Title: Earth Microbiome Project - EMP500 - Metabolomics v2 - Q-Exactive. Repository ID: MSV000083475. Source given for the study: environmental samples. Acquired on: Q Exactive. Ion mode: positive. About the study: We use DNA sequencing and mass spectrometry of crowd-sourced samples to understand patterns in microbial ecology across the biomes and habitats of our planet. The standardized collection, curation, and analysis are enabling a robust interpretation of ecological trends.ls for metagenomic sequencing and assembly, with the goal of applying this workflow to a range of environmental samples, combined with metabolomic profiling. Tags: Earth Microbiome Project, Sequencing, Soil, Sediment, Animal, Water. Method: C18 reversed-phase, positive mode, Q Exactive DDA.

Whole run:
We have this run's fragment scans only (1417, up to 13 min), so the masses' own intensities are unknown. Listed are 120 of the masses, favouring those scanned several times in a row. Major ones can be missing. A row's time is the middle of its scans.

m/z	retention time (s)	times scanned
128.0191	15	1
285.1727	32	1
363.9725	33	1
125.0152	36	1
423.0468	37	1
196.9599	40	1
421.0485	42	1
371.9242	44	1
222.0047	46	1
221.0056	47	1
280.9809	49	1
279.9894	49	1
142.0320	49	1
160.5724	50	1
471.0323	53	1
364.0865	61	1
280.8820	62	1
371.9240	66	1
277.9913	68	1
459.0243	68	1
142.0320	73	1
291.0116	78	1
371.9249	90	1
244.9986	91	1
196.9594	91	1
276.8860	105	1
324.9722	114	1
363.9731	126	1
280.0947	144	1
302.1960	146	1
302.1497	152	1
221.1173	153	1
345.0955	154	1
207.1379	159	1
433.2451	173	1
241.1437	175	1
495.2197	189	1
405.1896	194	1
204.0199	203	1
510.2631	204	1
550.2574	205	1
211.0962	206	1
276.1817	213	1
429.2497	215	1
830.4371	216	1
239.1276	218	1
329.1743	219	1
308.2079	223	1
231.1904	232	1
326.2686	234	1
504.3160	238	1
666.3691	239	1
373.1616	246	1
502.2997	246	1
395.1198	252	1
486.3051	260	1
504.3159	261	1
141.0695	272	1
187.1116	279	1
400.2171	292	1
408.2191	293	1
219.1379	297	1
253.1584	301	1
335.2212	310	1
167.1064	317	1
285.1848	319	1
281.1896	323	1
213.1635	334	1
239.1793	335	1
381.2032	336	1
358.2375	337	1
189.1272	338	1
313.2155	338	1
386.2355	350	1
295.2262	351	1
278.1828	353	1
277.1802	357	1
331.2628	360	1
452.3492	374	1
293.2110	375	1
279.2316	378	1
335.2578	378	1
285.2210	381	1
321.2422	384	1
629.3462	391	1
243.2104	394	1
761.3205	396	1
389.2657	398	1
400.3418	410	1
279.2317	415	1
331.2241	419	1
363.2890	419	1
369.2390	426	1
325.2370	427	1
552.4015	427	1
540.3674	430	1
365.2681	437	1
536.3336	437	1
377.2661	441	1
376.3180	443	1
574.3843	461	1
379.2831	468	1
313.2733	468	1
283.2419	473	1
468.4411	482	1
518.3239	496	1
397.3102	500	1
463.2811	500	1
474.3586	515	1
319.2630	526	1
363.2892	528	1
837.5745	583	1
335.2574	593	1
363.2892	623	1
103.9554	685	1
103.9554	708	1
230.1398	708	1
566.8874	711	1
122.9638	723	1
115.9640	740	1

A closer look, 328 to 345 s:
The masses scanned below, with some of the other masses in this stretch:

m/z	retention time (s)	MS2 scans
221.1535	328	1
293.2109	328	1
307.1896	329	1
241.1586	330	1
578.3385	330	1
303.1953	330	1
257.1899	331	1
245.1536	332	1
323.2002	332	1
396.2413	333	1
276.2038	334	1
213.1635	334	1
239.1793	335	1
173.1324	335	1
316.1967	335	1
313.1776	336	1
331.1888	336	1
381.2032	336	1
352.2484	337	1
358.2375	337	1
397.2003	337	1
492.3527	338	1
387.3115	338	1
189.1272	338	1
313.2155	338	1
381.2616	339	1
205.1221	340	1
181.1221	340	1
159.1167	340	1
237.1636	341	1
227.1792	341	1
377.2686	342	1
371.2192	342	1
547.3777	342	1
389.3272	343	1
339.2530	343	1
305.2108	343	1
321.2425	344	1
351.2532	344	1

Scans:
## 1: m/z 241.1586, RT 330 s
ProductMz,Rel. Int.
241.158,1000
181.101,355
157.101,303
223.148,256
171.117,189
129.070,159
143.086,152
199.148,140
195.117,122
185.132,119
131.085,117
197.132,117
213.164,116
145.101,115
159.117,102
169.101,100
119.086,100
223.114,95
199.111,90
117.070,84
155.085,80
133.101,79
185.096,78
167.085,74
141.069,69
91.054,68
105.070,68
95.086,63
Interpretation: Composition C17H21O+; not identified further. Estimated probability 0.99.
Fragment ions:
91.054: C7H7+
95.086: C7H11+
105.070: C8H9+
117.070: C9H9+
119.086: C9H11+
129.070: C10H9+
131.085: C10H11+
133.101: C10H13+
141.069: C11H9+
143.086: C11H11+ loss of C6H10O
145.101: C11H13+ loss of C6H8O
155.085: C12H11+ loss of C5H10O
157.101: C12H13+ loss of C5H8O
159.117: C12H15+ loss of C5H6O
167.085: C13H11+ loss of C4H10O
169.101: C13H13+ loss of C4H8O
171.117: C13H15+ loss of C4H6O
181.101: C14H13+ loss of C3H8O
185.096: C13H13O+ loss of C4H8
185.132: C14H17+ loss of C3H4O
195.117: C15H15+ loss of C2H6O
197.132: C15H17+ loss of C2H4O
199.111: C14H15O+ loss of C3H6
199.148: C15H19+ loss of C2H2O
213.164: C16H21+ loss of CO
223.148: C17H19+ loss of H2O
241.158: precursor

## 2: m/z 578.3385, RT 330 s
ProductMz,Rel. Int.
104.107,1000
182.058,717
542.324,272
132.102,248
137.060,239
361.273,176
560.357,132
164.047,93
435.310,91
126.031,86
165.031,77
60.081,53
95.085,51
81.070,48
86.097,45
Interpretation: Low-mass fragments fit 137.060 C8H9O2+, 132.102 C6H14NO2+, 104.107 C5H14NO+, 95.085 C7H11+, 60.081 C3H10N+. Possible markers: 104.107 (choline).

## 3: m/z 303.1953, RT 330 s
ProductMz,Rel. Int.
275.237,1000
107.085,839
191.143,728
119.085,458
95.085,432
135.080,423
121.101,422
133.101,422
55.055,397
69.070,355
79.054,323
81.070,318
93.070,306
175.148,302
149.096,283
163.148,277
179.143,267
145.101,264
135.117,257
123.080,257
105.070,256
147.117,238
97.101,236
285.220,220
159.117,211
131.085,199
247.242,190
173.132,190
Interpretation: Composition C19H27O3+; not identified further. Estimated probability 1.00.
Chance of each structure for C19H26O3 [M+H]+:
Allethrin, C=CCC1=C(C)C(OC(=O)C2C(C=C(C)C)C2(C)C)CC1=O, p=0.20
something else, p=0.80
Fragment ions:
55.055: C4H7+
69.070: C5H9+
79.054: C6H7+
81.070: C6H9+
93.070: C7H9+
95.085: C7H11+
97.101: C7H13+
105.070: C8H9+
107.085: C8H11+
119.085: C9H11+
121.101: C9H13+
123.080: C8H11O+
131.085: C10H11+
133.101: C10H13+
135.080: C9H11O+
135.117: C10H15+
145.101: C11H13+
147.117: C11H15+
149.096: C10H13O+
159.117: C12H15+
163.148: C12H19+
173.132: C13H17+
175.148: C13H19+
179.143: C12H19O+
191.143: C13H19O+

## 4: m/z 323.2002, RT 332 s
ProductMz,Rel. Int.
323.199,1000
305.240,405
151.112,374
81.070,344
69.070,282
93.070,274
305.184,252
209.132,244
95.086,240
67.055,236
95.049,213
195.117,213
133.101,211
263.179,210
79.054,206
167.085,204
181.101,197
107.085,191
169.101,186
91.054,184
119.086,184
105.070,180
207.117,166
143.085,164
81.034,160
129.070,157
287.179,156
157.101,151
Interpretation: Ion formula probably C22H27O2+. Estimated probability 0.84.
Fragment ions:
67.055: C5H7+
69.070: C5H9+
79.054: C6H7+
81.034: C5H5O+
81.070: C6H9+
91.054: C7H7+
93.070: C7H9+
95.049: C6H7O+
95.086: C7H11+
105.070: C8H9+
107.085: C8H11+
119.086: C9H11+
129.070: C10H9+
133.101: C10H13+
143.085: C11H11+
151.112: C10H15O+
157.101: C12H13+
167.085: C13H11+
169.101: C13H13+
181.101: C14H13+
195.117: C15H15+
207.117: C16H15+
209.132: C16H17+
263.179: C20H23+ loss of C2H4O2
287.179: C22H23+ loss of 2 H2O
323.199: precursor

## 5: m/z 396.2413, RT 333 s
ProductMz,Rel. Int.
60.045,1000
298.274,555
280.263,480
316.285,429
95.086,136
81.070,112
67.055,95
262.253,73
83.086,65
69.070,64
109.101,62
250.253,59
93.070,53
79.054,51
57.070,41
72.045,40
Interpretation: Ion formula probably C18H38NO6S+. Estimated probability 0.70.
Chance of each structure for C18H37NO6S [M+H]+:
CCCCCCCCCCCC=CCC(OS(=O)(=O)O)C(O)C(N)CO, p=0.10
CC(C)CCCCCCCCC=CCC(OS(=O)(=O)O)C(O)C(N)CO, p=0.07
something else, p=0.83
Fragment ions:
57.070: C4H9+
60.045: C2H6NO+
67.055: C5H7+
69.070: C5H9+
72.045: C3H6NO+
79.054: C6H7+
81.070: C6H9+
83.086: C6H11+
93.070: C7H9+
95.086: C7H11+
109.101: C8H13+
250.253: C17H32N+
298.274: C18H36NO2+ loss of H2O4S
316.285: C18H38NO3+ loss of SO3

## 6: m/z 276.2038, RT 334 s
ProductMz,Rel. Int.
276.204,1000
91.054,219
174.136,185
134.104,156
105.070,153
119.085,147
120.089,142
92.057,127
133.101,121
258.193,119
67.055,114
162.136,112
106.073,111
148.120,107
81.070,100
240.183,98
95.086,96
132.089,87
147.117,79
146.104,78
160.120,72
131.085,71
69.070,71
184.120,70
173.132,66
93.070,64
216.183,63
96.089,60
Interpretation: Composition C18H27O2+; not identified further. What was isolated is the M+1 isotope of that ion.

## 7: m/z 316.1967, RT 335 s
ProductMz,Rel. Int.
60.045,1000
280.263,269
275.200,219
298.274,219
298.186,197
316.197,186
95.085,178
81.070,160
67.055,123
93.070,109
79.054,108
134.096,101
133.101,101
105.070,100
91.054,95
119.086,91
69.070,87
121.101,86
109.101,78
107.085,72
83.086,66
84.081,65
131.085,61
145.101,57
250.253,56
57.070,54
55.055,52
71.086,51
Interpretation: Neutral losses: H2O to 298.186. Low-mass fragments fit 109.101 C8H13+, 107.085 C8H11+, 105.070 C8H9+, 95.085 C7H11+, 93.070 C7H9+, 91.054 C7H7+, 84.081 C5H10N+, 83.086 C6H11+, 81.070 C6H9+, 79.054 C6H7+, 71.086 C5H11+, 69.070 C5H9+, 67.055 C5H7+, 60.045 C2H6NO+, 57.070 C4H9+.

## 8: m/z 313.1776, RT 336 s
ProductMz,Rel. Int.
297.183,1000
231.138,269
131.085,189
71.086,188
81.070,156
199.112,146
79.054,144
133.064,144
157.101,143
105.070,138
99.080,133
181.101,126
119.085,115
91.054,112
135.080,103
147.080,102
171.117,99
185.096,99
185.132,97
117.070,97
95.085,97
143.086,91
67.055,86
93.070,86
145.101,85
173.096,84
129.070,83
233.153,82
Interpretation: Ion formula probably C20H25O3+. Estimated probability 0.75.
Fragment ions:
67.055: C5H7+
71.086: C5H11+
79.054: C6H7+
81.070: C6H9+
91.054: C7H7+
93.070: C7H9+
95.085: C7H11+
99.080: C6H11O+
105.070: C8H9+
117.070: C9H9+
119.085: C9H11+
129.070: C10H9+
131.085: C10H11+
133.064: C9H9O+
135.080: C9H11O+
143.086: C11H11+
145.101: C11H13+
147.080: C10H11O+
157.101: C12H13+
171.117: C13H15+
173.096: C12H13O+
181.101: C14H13+
185.096: C13H13O+
185.132: C14H17+
199.112: C14H15O+
231.138: C15H19O2+ loss of C5H6O
233.153: C15H21O2+ loss of C5H4O

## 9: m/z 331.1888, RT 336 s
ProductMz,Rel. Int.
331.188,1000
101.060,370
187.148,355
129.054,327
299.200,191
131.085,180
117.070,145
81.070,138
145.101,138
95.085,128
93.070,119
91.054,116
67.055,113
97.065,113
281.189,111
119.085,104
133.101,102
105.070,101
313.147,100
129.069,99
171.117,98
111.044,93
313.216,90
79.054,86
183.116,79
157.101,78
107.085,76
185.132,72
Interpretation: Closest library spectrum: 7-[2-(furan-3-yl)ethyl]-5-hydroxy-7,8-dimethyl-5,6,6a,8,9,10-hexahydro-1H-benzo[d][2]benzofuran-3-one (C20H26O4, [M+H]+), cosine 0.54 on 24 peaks; too weak to name it. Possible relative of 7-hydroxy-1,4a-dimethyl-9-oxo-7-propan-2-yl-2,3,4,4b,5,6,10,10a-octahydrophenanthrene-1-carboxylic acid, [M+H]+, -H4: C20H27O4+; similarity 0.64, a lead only. Low-mass fragments fit 171.117 C13H15+, 157.101 C12H13+, 145.101 C11H13+, 133.101 C10H13+, 131.085 C10H11+, 129.069 C10H9+, 129.054 C6H9O3+, 119.085 C9H11+, 117.070 C9H9+, 111.044 C6H7O2+, 107.085 C8H11+, 105.070 C8H9+, 101.060 C5H9O2+, 97.065 C6H9O+, 95.085 C7H11+, 93.070 C7H9+, 91.054 C7H7+, 81.070 C6H9+, 79.054 C6H7+, 67.055 C5H7+. Possible markers: 91.054 (benzyl or tropylium).

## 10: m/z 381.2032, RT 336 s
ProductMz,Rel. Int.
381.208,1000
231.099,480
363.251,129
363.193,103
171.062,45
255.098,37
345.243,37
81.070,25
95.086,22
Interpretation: Candidate ion formulas, none certain: C17H34O7P+ 0.68; C22H30NaO4+ 0.19. Top candidate: [M+H]+ of C17H33O7P. If C17H34O7P+: assigned ions: 363.193 C17H32O6P+, 255.098 C9H20O6P+, 231.099 C7H20O6P+, 95.086 C7H11+, 81.070 C6H9+. Neutral losses: H2O to 363.193.

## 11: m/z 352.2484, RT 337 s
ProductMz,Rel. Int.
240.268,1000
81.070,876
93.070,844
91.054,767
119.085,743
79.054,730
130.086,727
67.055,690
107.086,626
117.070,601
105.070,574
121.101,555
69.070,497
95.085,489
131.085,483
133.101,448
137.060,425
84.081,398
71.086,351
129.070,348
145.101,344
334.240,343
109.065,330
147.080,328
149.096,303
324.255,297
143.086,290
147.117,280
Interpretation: Composition C20H34NO4+; not identified further. Estimated probability 1.00.
Fragment ions:
67.055: C5H7+
69.070: C5H9+
71.086: C5H11+
79.054: C6H7+
81.070: C6H9+
84.081: C5H10N+
91.054: C7H7+
93.070: C7H9+
95.085: C7H11+
105.070: C8H9+
107.086: C8H11+
109.065: C7H9O+
117.070: C9H9+
119.085: C9H11+
121.101: C9H13+
129.070: C10H9+
130.086: C6H12NO2+
131.085: C10H11+
133.101: C10H13+
137.060: C8H9O2+
143.086: C11H11+
145.101: C11H13+
147.080: C10H11O+
147.117: C11H15+
149.096: C10H13O+

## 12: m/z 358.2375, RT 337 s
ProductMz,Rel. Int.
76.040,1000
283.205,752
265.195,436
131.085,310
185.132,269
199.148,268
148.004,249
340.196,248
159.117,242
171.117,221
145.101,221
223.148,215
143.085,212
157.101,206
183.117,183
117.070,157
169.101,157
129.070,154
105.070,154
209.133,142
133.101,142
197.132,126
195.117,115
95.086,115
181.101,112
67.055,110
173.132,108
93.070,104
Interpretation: Ion formula probably C22H32NO3+. Estimated probability 0.70.
Fragment ions:
67.055: C5H7+
76.040: C2H6NO2+
93.070: C7H9+
95.086: C7H11+
105.070: C8H9+
117.070: C9H9+
129.070: C10H9+
131.085: C10H11+
133.101: C10H13+
143.085: C11H11+
145.101: C11H13+
157.101: C12H13+
159.117: C12H15+
169.101: C13H13+
171.117: C13H15+
173.132: C13H17+
181.101: C14H13+
183.117: C14H15+
185.132: C14H17+
195.117: C15H15+
197.132: C15H17+
199.148: C15H19+
209.133: C16H17+
223.148: C17H19+
265.195: C20H25+ loss of C2H7NO3
283.205: C20H27O+ loss of C2H5NO2

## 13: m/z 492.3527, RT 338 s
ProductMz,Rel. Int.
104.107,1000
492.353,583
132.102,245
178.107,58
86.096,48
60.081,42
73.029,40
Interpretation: Ion formula probably C25H50NO8+. Estimated probability 0.57.
Fragment ions:
60.081: C3H10N+
73.029: C3H5O2+
86.096: C5H12N+
104.107: C5H14NO+
132.102: C6H14NO2+
178.107: C7H16NO4+
492.353: precursor

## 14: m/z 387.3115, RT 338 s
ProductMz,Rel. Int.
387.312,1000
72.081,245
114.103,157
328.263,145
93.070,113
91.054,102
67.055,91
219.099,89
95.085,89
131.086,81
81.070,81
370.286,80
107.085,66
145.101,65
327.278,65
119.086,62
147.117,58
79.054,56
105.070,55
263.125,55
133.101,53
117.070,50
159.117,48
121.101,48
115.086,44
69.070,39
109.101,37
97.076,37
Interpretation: Likely formula C23H38N4O ([M+H]+, ion C23H39N4O+). Estimated probability 0.77.
Fragment ions:
67.055: C5H7+
69.070: C5H9+
72.081: C4H10N+
79.054: C6H7+
81.070: C6H9+
91.054: C7H7+
93.070: C7H9+
95.085: C7H11+
97.076: C5H9N2+
105.070: C8H9+
107.085: C8H11+
109.101: C8H13+
114.103: C5H12N3+
115.086: C5H11N2O+
117.070: C9H9+
119.086: C9H11+
121.101: C9H13+
131.086: C10H11+
133.101: C10H13+
145.101: C11H13+
147.117: C11H15+
159.117: C12H15+
328.263: C22H34NO+ loss of CH5N3
370.286: C23H36N3O+ loss of NH3
387.312: precursor

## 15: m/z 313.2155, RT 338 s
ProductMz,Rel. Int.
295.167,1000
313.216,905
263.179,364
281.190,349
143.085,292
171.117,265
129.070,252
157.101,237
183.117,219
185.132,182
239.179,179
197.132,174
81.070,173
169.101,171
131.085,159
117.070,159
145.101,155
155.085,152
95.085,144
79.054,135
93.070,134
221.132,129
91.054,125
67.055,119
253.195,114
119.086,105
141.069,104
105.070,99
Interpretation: Composition C21H29O2+; not identified further. Estimated probability 1.00.
Fragment ions:
67.055: C5H7+
79.054: C6H7+
81.070: C6H9+
91.054: C7H7+
93.070: C7H9+
95.085: C7H11+
105.070: C8H9+
117.070: C9H9+
119.086: C9H11+
129.070: C10H9+
131.085: C10H11+
141.069: C11H9+
143.085: C11H11+
145.101: C11H13+
155.085: C12H11+
157.101: C12H13+
169.101: C13H13+
171.117: C13H15+
183.117: C14H15+
185.132: C14H17+
197.132: C15H17+
239.179: C18H23+ loss of C3H6O2
253.195: C19H25+ loss of C2H4O2
263.179: C20H23+
281.190: C20H25O+ loss of CH4O
313.216: precursor

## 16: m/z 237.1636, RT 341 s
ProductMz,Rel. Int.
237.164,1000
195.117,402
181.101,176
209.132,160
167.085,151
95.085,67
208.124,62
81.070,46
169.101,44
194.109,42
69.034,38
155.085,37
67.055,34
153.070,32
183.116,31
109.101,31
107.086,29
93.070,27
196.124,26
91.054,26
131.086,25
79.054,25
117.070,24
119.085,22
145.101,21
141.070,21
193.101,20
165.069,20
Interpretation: Composition C18H21+; not identified further. Estimated probability 1.00.
Fragment ions:
67.055: C5H7+
79.054: C6H7+
81.070: C6H9+
91.054: C7H7+
93.070: C7H9+
95.085: C7H11+
107.086: C8H11+
109.101: C8H13+
117.070: C9H9+
119.085: C9H11+
131.086: C10H11+
141.070: C11H9+ loss of C7H12
145.101: C11H13+ loss of C7H8
153.070: C12H9+ loss of C6H12
155.085: C12H11+ loss of C6H10
165.069: C13H9+ loss of C5H12
167.085: C13H11+ loss of C5H10
169.101: C13H13+ loss of C5H8
181.101: C14H13+ loss of C4H8
183.116: C14H15+ loss of C4H6
193.101: C15H13+ loss of C3H8
194.109: C15H14+•
195.117: C15H15+ loss of C3H6
208.124: C16H16+•
209.132: C16H17+ loss of C2H4
237.164: precursor

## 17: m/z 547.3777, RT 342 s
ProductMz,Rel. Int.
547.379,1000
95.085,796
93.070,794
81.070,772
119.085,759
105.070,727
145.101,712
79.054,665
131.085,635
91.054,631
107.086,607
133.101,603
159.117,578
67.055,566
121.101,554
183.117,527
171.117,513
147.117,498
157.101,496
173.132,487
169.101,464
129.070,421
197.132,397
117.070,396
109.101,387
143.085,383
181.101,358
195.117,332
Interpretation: Formula only (level 4): C36H50O4, [M+H]+.
Fragment ions:
67.055: C5H7+
79.054: C6H7+
81.070: C6H9+
91.054: C7H7+
93.070: C7H9+
95.085: C7H11+
105.070: C8H9+
107.086: C8H11+
109.101: C8H13+
117.070: C9H9+
119.085: C9H11+
121.101: C9H13+
129.070: C10H9+
131.085: C10H11+
133.101: C10H13+
143.085: C11H11+
145.101: C11H13+
147.117: C11H15+
157.101: C12H13+
159.117: C12H15+
169.101: C13H13+
171.117: C13H15+
173.132: C13H17+
181.101: C14H13+
183.117: C14H15+
195.117: C15H15+
197.132: C15H17+
547.379: precursor

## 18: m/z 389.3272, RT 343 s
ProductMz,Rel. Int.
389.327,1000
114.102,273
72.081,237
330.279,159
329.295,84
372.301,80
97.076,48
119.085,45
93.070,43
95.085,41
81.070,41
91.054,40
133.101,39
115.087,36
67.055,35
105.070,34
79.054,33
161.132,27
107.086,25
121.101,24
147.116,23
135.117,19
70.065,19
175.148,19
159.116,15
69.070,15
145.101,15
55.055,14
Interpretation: Ion formula probably C23H41N4O+. Estimated probability 0.70.
Fragment ions:
55.055: C4H7+
67.055: C5H7+
69.070: C5H9+
70.065: C4H8N+
72.081: C4H10N+
79.054: C6H7+
81.070: C6H9+
91.054: C7H7+
93.070: C7H9+
95.085: C7H11+
97.076: C5H9N2+
105.070: C8H9+
107.086: C8H11+
114.102: C5H12N3+
115.087: C5H11N2O+
119.085: C9H11+
121.101: C9H13+
133.101: C10H13+
135.117: C10H15+
145.101: C11H13+
147.116: C11H15+
159.116: C12H15+
161.132: C12H17+
175.148: C13H19+
329.295: C22H37N2+ loss of CH4N2O
330.279: C22H36NO+ loss of CH5N3
372.301: C23H38N3O+ loss of NH3
389.327: precursor

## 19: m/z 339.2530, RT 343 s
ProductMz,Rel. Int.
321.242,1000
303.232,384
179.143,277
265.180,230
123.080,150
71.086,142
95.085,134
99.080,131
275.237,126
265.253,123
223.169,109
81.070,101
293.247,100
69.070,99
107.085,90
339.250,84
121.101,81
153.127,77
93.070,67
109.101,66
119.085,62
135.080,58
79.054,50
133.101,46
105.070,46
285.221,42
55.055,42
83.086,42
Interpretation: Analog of FA 18:2;O; mass difference +42.0106, +C2H2O. 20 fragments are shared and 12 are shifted. That gives C20H34O4 ([M+H]+). The scaffold is a hypothesis.
Fragment ions:
79.054: C6H7+
81.070: C6H9+
83.086: C6H11+
93.070: C7H9+
95.085: C7H11+
99.080: C6H11O+
105.070: C8H9+
107.085: C8H11+
109.101: C8H13+
119.085: C9H11+
121.101: C9H13+
123.080: C8H11O+
133.101: C10H13+
135.080: C9H11O+
153.127: C10H17O+
179.143: C12H19O+
223.169: C14H23O2+
265.180: C16H25O3+ loss of C4H10O
275.237: C19H31O+ loss of CH2O2 + H2O
285.221: C20H29O+ loss of 3 H2O
293.247: C19H33O2+ loss of CH2O2
303.232: C20H31O2+ loss of 2 H2O
321.242: C20H33O3+ loss of H2O
339.250: precursor

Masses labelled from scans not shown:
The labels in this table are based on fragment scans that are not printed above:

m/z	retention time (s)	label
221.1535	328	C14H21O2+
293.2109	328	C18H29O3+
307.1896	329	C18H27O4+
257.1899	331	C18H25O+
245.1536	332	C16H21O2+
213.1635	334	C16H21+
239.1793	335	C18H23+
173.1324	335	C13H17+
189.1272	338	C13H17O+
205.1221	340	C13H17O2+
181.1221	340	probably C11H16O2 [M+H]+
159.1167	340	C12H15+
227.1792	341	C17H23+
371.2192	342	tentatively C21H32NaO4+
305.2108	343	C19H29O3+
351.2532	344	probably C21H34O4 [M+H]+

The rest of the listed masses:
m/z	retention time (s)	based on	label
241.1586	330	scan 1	C17H21O+
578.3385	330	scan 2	no label
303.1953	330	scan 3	C19H27O3+
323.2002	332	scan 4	tentatively C22H27O2+
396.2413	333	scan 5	tentatively C18H38NO6S+
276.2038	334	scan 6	perhaps an isotope peak of C18H27O2+
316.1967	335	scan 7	no label
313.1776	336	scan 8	tentatively C20H25O3+
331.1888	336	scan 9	no label
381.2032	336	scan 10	no label
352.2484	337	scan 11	C20H34NO4+
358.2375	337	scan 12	tentatively C22H32NO3+
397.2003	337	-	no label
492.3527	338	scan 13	tentatively C25H50NO8+
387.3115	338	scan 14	probably C23H38N4O [M+H]+
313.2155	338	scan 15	C21H29O2+
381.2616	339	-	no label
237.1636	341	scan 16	C18H21+
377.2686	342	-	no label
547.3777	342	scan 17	probably C36H50O4 [M+H]+
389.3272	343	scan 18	tentatively C23H41N4O+
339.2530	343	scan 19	probably C20H34O4 [M+H]+
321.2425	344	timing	probably [M+H-H2O]+ of the molecule that gives 339.2530 (C20H34O4)

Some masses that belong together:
- At 343 s, 2 masses probably come from one molecule, C20H34O4: 339.2530 [M+H]+ and 321.2425 [M+H-H2O]+.